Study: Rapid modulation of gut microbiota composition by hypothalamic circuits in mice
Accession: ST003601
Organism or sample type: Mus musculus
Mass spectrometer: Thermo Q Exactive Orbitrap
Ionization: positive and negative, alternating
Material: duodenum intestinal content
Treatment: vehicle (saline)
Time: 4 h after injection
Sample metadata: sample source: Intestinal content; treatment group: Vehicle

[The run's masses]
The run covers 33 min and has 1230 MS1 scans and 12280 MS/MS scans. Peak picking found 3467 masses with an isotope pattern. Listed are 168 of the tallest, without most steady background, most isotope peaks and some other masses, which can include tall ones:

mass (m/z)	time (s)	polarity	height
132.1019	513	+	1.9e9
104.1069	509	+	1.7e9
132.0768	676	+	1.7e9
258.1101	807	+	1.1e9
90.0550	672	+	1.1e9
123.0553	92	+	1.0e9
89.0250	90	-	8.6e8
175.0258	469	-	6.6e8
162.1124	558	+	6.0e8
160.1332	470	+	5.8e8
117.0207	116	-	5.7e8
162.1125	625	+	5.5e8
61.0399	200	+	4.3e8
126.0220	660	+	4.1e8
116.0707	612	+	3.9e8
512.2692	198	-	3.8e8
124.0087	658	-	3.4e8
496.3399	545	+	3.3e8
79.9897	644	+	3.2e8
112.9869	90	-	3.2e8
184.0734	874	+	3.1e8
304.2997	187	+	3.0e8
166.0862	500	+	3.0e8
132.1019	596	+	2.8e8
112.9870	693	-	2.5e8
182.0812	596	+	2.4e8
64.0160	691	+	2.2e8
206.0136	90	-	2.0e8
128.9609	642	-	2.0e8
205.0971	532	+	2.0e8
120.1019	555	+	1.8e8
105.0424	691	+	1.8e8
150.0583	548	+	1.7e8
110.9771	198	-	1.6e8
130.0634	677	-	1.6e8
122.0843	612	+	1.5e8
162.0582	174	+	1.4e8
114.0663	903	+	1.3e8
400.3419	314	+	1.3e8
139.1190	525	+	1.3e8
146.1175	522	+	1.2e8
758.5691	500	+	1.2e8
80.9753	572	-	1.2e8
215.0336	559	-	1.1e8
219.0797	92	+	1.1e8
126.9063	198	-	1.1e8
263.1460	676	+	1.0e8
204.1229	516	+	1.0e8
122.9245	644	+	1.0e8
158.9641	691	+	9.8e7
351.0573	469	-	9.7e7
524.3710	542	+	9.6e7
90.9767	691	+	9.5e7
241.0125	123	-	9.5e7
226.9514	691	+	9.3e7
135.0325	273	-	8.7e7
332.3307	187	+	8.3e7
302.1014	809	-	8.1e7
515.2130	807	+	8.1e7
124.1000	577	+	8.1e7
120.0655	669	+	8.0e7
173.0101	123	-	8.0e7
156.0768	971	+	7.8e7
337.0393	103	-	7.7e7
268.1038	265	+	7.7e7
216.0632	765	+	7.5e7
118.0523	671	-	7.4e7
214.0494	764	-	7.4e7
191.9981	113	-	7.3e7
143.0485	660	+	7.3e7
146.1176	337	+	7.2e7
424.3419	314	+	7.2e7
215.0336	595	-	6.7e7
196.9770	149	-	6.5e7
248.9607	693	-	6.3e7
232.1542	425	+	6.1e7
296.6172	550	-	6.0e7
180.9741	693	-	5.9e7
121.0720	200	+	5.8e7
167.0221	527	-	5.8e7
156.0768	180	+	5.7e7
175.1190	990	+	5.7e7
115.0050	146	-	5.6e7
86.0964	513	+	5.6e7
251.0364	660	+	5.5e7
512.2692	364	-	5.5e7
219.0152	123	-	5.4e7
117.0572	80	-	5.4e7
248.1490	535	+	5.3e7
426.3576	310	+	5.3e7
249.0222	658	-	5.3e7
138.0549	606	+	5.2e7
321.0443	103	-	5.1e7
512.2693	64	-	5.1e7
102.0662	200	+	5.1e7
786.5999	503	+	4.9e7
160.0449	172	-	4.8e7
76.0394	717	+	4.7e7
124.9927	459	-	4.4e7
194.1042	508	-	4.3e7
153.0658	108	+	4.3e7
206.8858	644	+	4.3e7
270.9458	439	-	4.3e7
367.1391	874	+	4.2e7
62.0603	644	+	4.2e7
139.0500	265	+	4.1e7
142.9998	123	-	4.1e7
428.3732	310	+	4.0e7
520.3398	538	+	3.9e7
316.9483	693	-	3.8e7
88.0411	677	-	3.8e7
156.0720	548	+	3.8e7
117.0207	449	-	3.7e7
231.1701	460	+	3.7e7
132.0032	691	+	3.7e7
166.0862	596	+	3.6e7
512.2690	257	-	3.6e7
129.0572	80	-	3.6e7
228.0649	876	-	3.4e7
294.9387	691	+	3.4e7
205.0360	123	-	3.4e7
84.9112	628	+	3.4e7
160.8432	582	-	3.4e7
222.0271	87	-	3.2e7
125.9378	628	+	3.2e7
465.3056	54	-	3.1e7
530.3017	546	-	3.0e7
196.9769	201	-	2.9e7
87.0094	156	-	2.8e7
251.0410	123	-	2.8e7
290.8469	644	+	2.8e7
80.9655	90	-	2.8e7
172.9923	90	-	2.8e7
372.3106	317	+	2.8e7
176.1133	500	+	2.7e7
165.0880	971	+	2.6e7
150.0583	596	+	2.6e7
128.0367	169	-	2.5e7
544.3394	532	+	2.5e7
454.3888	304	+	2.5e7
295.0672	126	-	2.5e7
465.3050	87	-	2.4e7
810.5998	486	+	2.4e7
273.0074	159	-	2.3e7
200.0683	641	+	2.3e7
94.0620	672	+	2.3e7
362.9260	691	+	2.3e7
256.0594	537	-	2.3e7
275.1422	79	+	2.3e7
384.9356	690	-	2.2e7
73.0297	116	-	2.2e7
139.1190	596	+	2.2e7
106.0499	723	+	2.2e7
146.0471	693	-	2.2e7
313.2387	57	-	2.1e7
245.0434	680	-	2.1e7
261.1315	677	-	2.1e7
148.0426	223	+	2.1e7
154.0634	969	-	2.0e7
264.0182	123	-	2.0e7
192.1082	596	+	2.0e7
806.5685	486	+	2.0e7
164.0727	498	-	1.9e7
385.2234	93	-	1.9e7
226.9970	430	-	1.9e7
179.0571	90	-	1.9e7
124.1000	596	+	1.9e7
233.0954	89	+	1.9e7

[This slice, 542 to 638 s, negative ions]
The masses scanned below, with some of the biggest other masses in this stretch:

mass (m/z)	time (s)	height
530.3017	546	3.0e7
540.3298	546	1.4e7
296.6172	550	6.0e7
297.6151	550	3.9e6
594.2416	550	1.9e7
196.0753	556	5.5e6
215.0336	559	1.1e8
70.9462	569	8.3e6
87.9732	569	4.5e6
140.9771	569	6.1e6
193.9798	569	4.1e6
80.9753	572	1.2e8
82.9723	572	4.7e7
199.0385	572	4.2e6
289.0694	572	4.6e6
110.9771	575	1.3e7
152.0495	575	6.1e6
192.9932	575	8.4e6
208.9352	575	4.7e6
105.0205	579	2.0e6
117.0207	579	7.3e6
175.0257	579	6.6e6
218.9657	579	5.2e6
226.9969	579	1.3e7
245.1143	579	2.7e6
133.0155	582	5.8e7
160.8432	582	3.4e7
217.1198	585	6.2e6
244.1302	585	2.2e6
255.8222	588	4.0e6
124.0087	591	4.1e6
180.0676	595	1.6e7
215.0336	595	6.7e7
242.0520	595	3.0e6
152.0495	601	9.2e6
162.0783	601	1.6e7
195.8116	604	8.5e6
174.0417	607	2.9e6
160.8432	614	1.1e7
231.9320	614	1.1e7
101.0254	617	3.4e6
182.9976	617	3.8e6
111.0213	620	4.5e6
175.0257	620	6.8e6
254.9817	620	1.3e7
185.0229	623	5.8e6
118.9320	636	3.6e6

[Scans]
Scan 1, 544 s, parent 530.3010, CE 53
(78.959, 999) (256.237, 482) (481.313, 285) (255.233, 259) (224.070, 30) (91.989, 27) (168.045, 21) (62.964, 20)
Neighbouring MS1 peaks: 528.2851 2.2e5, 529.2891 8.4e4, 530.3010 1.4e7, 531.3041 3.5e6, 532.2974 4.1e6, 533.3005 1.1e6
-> Tentatively the lipid LPC 16:0 (C24H50NO7P, [M+Cl]-).
Fragment ions:
- m/z 255.233 C16H31O2-

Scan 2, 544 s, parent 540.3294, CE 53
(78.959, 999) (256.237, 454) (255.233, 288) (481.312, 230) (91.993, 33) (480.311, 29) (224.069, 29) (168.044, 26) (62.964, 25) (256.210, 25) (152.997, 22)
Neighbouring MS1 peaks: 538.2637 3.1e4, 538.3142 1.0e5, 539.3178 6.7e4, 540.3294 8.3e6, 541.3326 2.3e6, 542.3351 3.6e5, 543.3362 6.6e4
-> Elutes with scan 1, and the two masses fit one molecule, C24H50NO7P, as [M+Cl]- there and [M+HCOO]- here. Lipid LPC 16:0 (C24H50NO7P, [M+HCOO]-); chains and positions are not fixed.
Fragment ions:
- m/z 78.959 O3P-
- m/z 255.233 C16H31O2-

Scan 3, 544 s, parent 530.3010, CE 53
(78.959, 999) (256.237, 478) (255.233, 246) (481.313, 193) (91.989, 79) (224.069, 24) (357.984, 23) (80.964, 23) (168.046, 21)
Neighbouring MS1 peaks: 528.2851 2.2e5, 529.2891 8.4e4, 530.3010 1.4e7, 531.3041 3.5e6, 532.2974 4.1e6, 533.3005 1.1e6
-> Comes out with scan 2, and together they fit one molecule, C24H50NO7P, as [M+HCOO]- there and [M+Cl]- here. Tentatively the lipid LPC 16:0 (C24H50NO7P, [M+Cl]-).
Fragment ions:
- m/z 255.233 C16H31O2-

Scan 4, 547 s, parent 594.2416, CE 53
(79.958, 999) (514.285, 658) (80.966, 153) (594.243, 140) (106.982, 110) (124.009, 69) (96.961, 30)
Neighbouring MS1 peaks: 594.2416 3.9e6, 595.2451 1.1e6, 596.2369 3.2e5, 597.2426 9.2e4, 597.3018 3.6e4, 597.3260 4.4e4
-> C26H44NO10S2-; most likely C26H45NO10S2 as [M-H]-. No structure assigned. Likely class: Steroids and steroid derivatives.
Candidates for C26H45NO10S2 [M-H]-, with the chance of each:
- CC(CCC(=O)NCCS(=O)(=O)O)C1CCC2C3C(OS(=O)(=O)O)CC4CC(O)CCC4(C)C3CC(O)C12C, p=13%
- CC(CCC(=O)NCCS(=O)(=O)O)C1CCC2C3C(OS(=O)(=O)O)C(O)C4CC(O)CCC4(C)C3CCC12C, p=11%
- 3-Sulfocholyltaurine, CC(CCC(=O)NCCS(=O)(=O)O)C1CCC2C3C(O)CC4CC(OS(=O)(=O)O)CCC4(C)C3CC(O)C12C, p=10%
- other, p=66%
Fragment ions:
- m/z 80.966 HO3S-
- m/z 514.285 C26H44NO7S- (SO3 lost)
- m/z 594.243 C26H44NO10S2- (precursor)

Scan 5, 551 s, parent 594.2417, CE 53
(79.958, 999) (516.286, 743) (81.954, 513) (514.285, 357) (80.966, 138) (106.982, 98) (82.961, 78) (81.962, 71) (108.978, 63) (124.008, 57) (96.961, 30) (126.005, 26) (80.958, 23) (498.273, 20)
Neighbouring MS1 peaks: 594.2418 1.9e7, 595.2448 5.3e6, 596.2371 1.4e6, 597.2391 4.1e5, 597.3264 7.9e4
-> C26H44NO10S2-; most likely C26H45NO10S2 as [M-H]-. No structure assigned. Likely class: Steroids and steroid derivatives. A better scan would help confirm this.
Candidates for C26H45NO10S2 [M-H]-, with the chance of each:
- 3-Sulfocholyltaurine, CC(CCC(=O)NCCS(=O)(=O)O)C1CCC2C3C(O)CC4CC(OS(=O)(=O)O)CCC4(C)C3CC(O)C12C, p=6%
- CC(CCC(=O)NCCS(=O)(=O)O)C1CCC2C3C(OS(=O)(=O)O)C(O)C4CC(O)CCC4(C)C3CCC12C, p=5%
- other, p=89%
Fragment ions:
- m/z 80.966 HO3S-
- m/z 124.008 C2H6NO3S-
- m/z 514.285 C26H44NO7S- (SO3 lost)

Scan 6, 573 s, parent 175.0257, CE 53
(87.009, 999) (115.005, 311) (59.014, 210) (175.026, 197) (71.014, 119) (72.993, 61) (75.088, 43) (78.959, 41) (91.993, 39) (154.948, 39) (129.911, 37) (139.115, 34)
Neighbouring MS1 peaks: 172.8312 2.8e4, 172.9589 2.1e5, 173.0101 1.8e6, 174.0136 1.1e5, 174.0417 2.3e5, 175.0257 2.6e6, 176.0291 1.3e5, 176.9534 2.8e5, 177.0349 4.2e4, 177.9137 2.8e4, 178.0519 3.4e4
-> The ion is C6H7O6-.
Fragment ions:
- m/z 59.014 C2H3O2-
- m/z 71.014 C3H3O2-
- m/z 72.993 C2HO3-
- m/z 87.009 C3H3O3- (C3H4O3 lost)
- m/z 175.026 C6H7O6- (precursor)

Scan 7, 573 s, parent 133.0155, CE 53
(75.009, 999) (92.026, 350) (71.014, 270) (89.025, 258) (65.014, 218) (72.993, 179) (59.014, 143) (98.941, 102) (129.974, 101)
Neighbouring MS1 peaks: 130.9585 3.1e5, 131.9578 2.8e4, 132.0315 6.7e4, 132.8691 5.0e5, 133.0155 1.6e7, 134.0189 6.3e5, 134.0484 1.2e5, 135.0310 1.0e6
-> The ion is C4H5O5-.
Fragment ions:
- m/z 59.014 C2H3O2- (C2H2O3 lost)
- m/z 71.014 C3H3O2- (CH2O3 lost)
- m/z 72.993 C2HO3- (C2H4O2 lost)
- m/z 75.009 C2H3O3- (C2H2O2 lost)
- m/z 89.025 C3H5O3- (CO2 lost)

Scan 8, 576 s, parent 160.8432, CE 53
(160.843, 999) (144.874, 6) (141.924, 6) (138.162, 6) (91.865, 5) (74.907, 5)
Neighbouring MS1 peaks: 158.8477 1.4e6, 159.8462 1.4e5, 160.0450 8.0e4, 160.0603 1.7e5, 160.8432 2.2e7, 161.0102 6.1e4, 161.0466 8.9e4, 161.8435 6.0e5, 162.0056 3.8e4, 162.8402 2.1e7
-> Reads as inorganic or metal-containing ion.

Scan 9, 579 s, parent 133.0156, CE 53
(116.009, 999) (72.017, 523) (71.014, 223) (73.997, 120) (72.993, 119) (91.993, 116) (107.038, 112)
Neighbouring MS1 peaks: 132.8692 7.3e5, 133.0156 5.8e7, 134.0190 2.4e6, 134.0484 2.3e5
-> Tentative composition C5HN4O-. A better scan would help confirm this. Some main peaks are unassigned, so the spectrum may be mixed.

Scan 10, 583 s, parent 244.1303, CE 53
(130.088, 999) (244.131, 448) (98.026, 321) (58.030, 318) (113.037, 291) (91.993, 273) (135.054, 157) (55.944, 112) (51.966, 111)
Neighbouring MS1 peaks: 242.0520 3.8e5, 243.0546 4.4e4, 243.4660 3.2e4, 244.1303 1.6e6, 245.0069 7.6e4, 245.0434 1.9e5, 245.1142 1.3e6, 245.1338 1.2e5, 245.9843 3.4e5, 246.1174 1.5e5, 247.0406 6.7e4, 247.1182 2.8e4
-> The ion is C10H18N3O4-.
Fragment ions:
- m/z 58.030 C2H4NO-
- m/z 98.026 C4H4NO2-
- m/z 130.088 C6H12NO2-
- m/z 244.131 C10H18N3O4- (precursor)

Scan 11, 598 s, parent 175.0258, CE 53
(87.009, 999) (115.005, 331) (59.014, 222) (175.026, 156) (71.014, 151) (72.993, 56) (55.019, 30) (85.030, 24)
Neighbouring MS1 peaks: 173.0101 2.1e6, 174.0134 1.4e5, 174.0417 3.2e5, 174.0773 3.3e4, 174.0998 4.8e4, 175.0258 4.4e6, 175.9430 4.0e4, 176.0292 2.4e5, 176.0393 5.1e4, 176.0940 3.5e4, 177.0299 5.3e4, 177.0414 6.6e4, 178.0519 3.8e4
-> The ion is C6H7O6-.
Fragment ions:
- m/z 59.014 C2H3O2-
- m/z 71.014 C3H3O2-
- m/z 72.993 C2HO3-
- m/z 87.009 C3H3O3- (C3H4O3 lost)
- m/z 175.026 C6H7O6- (precursor)

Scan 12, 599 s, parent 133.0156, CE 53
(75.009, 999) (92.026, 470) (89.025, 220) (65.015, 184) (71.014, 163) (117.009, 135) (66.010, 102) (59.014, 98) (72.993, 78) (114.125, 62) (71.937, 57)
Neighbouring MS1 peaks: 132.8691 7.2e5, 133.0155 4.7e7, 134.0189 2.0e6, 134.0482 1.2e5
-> The ion is C4H5O5-.
Fragment ions:
- m/z 59.014 C2H3O2- (C2H2O3 lost)
- m/z 71.014 C3H3O2- (CH2O3 lost)
- m/z 72.993 C2HO3- (C2H4O2 lost)
- m/z 75.009 C2H3O3- (C2H2O2 lost)
- m/z 89.025 C3H5O3- (CO2 lost)

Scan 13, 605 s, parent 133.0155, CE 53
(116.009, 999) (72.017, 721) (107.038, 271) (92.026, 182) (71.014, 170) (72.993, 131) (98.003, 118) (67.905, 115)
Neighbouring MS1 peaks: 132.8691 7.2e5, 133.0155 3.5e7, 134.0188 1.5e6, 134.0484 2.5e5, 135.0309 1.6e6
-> Tentative composition C5HN4O-. A better scan would help confirm this. Some main peaks are unassigned, so the spectrum may be mixed.

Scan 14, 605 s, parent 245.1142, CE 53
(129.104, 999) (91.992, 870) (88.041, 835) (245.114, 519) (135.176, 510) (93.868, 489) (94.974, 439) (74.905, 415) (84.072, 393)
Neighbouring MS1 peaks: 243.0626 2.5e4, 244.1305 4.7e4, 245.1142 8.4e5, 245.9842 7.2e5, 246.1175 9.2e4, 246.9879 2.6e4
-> The ion is C10H17N2O5-. A better scan would help confirm this.

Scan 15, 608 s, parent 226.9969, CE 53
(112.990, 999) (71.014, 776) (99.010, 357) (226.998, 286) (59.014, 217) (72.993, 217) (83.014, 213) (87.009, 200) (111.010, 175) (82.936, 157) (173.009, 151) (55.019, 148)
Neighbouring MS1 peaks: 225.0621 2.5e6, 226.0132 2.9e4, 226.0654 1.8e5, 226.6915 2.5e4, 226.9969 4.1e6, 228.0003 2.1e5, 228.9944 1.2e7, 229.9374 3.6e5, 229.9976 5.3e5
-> By mass alone: 83.014 C4H3O2-, 72.993 C2HO3-, 71.014 C3H3O2-, 59.014 C2H3O2-, 55.019 C3H3O-. No confident formula. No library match.

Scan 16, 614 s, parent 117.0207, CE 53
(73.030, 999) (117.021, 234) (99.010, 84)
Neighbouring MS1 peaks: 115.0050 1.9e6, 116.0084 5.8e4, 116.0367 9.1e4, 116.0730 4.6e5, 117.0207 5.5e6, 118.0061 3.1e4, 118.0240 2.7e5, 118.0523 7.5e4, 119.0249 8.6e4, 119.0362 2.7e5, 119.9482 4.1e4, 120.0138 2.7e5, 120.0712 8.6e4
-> Tentative composition C5HN4-. This ion alone may not settle the call.

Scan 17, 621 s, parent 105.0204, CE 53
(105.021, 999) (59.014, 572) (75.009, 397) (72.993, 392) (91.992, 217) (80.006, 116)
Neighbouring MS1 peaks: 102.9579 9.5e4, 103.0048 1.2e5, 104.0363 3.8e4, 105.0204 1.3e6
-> Mass differences fit CH2O to 75.009, CH4O to 72.993. By mass alone: 75.009 C2H3O3-, 72.993 C2HO3-, 59.014 C2H3O2-. No confident formula. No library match.

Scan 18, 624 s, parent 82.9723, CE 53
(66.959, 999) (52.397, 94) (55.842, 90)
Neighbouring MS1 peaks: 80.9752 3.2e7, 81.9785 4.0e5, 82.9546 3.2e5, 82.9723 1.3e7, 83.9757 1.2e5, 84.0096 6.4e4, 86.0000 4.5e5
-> Reads as inorganic or metal-containing ion. A better scan would help confirm this.

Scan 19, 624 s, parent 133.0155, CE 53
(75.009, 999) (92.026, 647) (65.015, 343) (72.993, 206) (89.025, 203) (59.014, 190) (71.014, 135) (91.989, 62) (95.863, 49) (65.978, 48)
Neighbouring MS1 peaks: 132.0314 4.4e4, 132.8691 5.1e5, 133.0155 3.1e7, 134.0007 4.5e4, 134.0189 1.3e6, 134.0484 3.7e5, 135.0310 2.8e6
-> The ion is C4H5O5-.
Fragment ions:
- m/z 59.014 C2H3O2- (C2H2O3 lost)
- m/z 71.014 C3H3O2- (CH2O3 lost)
- m/z 72.993 C2HO3- (C2H4O2 lost)
- m/z 75.009 C2H3O3- (C2H2O2 lost)
- m/z 89.025 C3H5O3- (CO2 lost)

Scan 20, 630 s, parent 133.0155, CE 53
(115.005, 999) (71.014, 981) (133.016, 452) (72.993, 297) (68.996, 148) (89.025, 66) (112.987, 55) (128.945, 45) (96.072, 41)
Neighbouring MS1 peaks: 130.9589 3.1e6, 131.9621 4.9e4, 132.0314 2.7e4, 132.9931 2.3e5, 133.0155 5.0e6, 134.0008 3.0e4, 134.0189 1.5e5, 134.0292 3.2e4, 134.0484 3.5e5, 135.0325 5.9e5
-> Tentative composition C5HN4O-. A better scan would help confirm this.

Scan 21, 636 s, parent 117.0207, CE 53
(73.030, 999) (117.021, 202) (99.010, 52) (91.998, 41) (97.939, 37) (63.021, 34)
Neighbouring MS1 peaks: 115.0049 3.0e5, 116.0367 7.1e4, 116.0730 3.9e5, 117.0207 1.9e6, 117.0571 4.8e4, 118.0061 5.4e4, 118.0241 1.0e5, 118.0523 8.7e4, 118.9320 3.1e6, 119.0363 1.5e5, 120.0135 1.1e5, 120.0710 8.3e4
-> Tentative composition C5HN4-. This ion alone may not settle the call.

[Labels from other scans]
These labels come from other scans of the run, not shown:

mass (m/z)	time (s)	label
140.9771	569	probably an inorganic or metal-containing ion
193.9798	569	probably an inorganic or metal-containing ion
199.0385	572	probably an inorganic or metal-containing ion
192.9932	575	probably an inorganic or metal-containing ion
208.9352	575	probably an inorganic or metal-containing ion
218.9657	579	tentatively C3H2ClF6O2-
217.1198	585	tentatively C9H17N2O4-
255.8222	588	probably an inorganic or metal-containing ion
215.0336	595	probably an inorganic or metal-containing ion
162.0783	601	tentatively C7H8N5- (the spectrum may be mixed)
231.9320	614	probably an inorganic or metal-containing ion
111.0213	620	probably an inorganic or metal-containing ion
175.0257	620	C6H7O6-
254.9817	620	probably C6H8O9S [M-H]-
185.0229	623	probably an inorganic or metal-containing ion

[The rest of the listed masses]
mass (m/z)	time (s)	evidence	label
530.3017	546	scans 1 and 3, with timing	probably [M+Cl]- of the molecule that gives 540.3298 (LPC 16:0)
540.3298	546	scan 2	LPC 16:0, C24H50NO7P [M+HCOO]-
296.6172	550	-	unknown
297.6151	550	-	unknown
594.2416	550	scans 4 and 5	probably C26H45NO10S2 [M-H]-
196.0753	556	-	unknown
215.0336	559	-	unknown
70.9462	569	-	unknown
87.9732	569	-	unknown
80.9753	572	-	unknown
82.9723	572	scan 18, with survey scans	probably an isotope peak of 80.9753
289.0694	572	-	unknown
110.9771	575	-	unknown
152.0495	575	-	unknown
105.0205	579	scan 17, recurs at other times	unknown (perhaps background, or a peak's tail)
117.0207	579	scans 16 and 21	tentatively C5HN4-
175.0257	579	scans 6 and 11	C6H7O6-
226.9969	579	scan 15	unknown
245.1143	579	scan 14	probably C10H17N2O5-
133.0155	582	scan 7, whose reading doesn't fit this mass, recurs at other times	unknown (perhaps background, or a peak's tail)
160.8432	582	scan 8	probably an inorganic or metal-containing ion
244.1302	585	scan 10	C10H18N3O4-
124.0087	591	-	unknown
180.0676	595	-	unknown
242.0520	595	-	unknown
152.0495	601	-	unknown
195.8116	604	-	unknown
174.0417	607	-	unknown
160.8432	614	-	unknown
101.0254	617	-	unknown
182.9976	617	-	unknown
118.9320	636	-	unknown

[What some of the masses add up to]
- At 546 s, 2 masses probably come from one molecule, LPC 16:0 (C24H50NO7P): 540.3298 [M+HCOO]- and 530.3017 [M+Cl]-.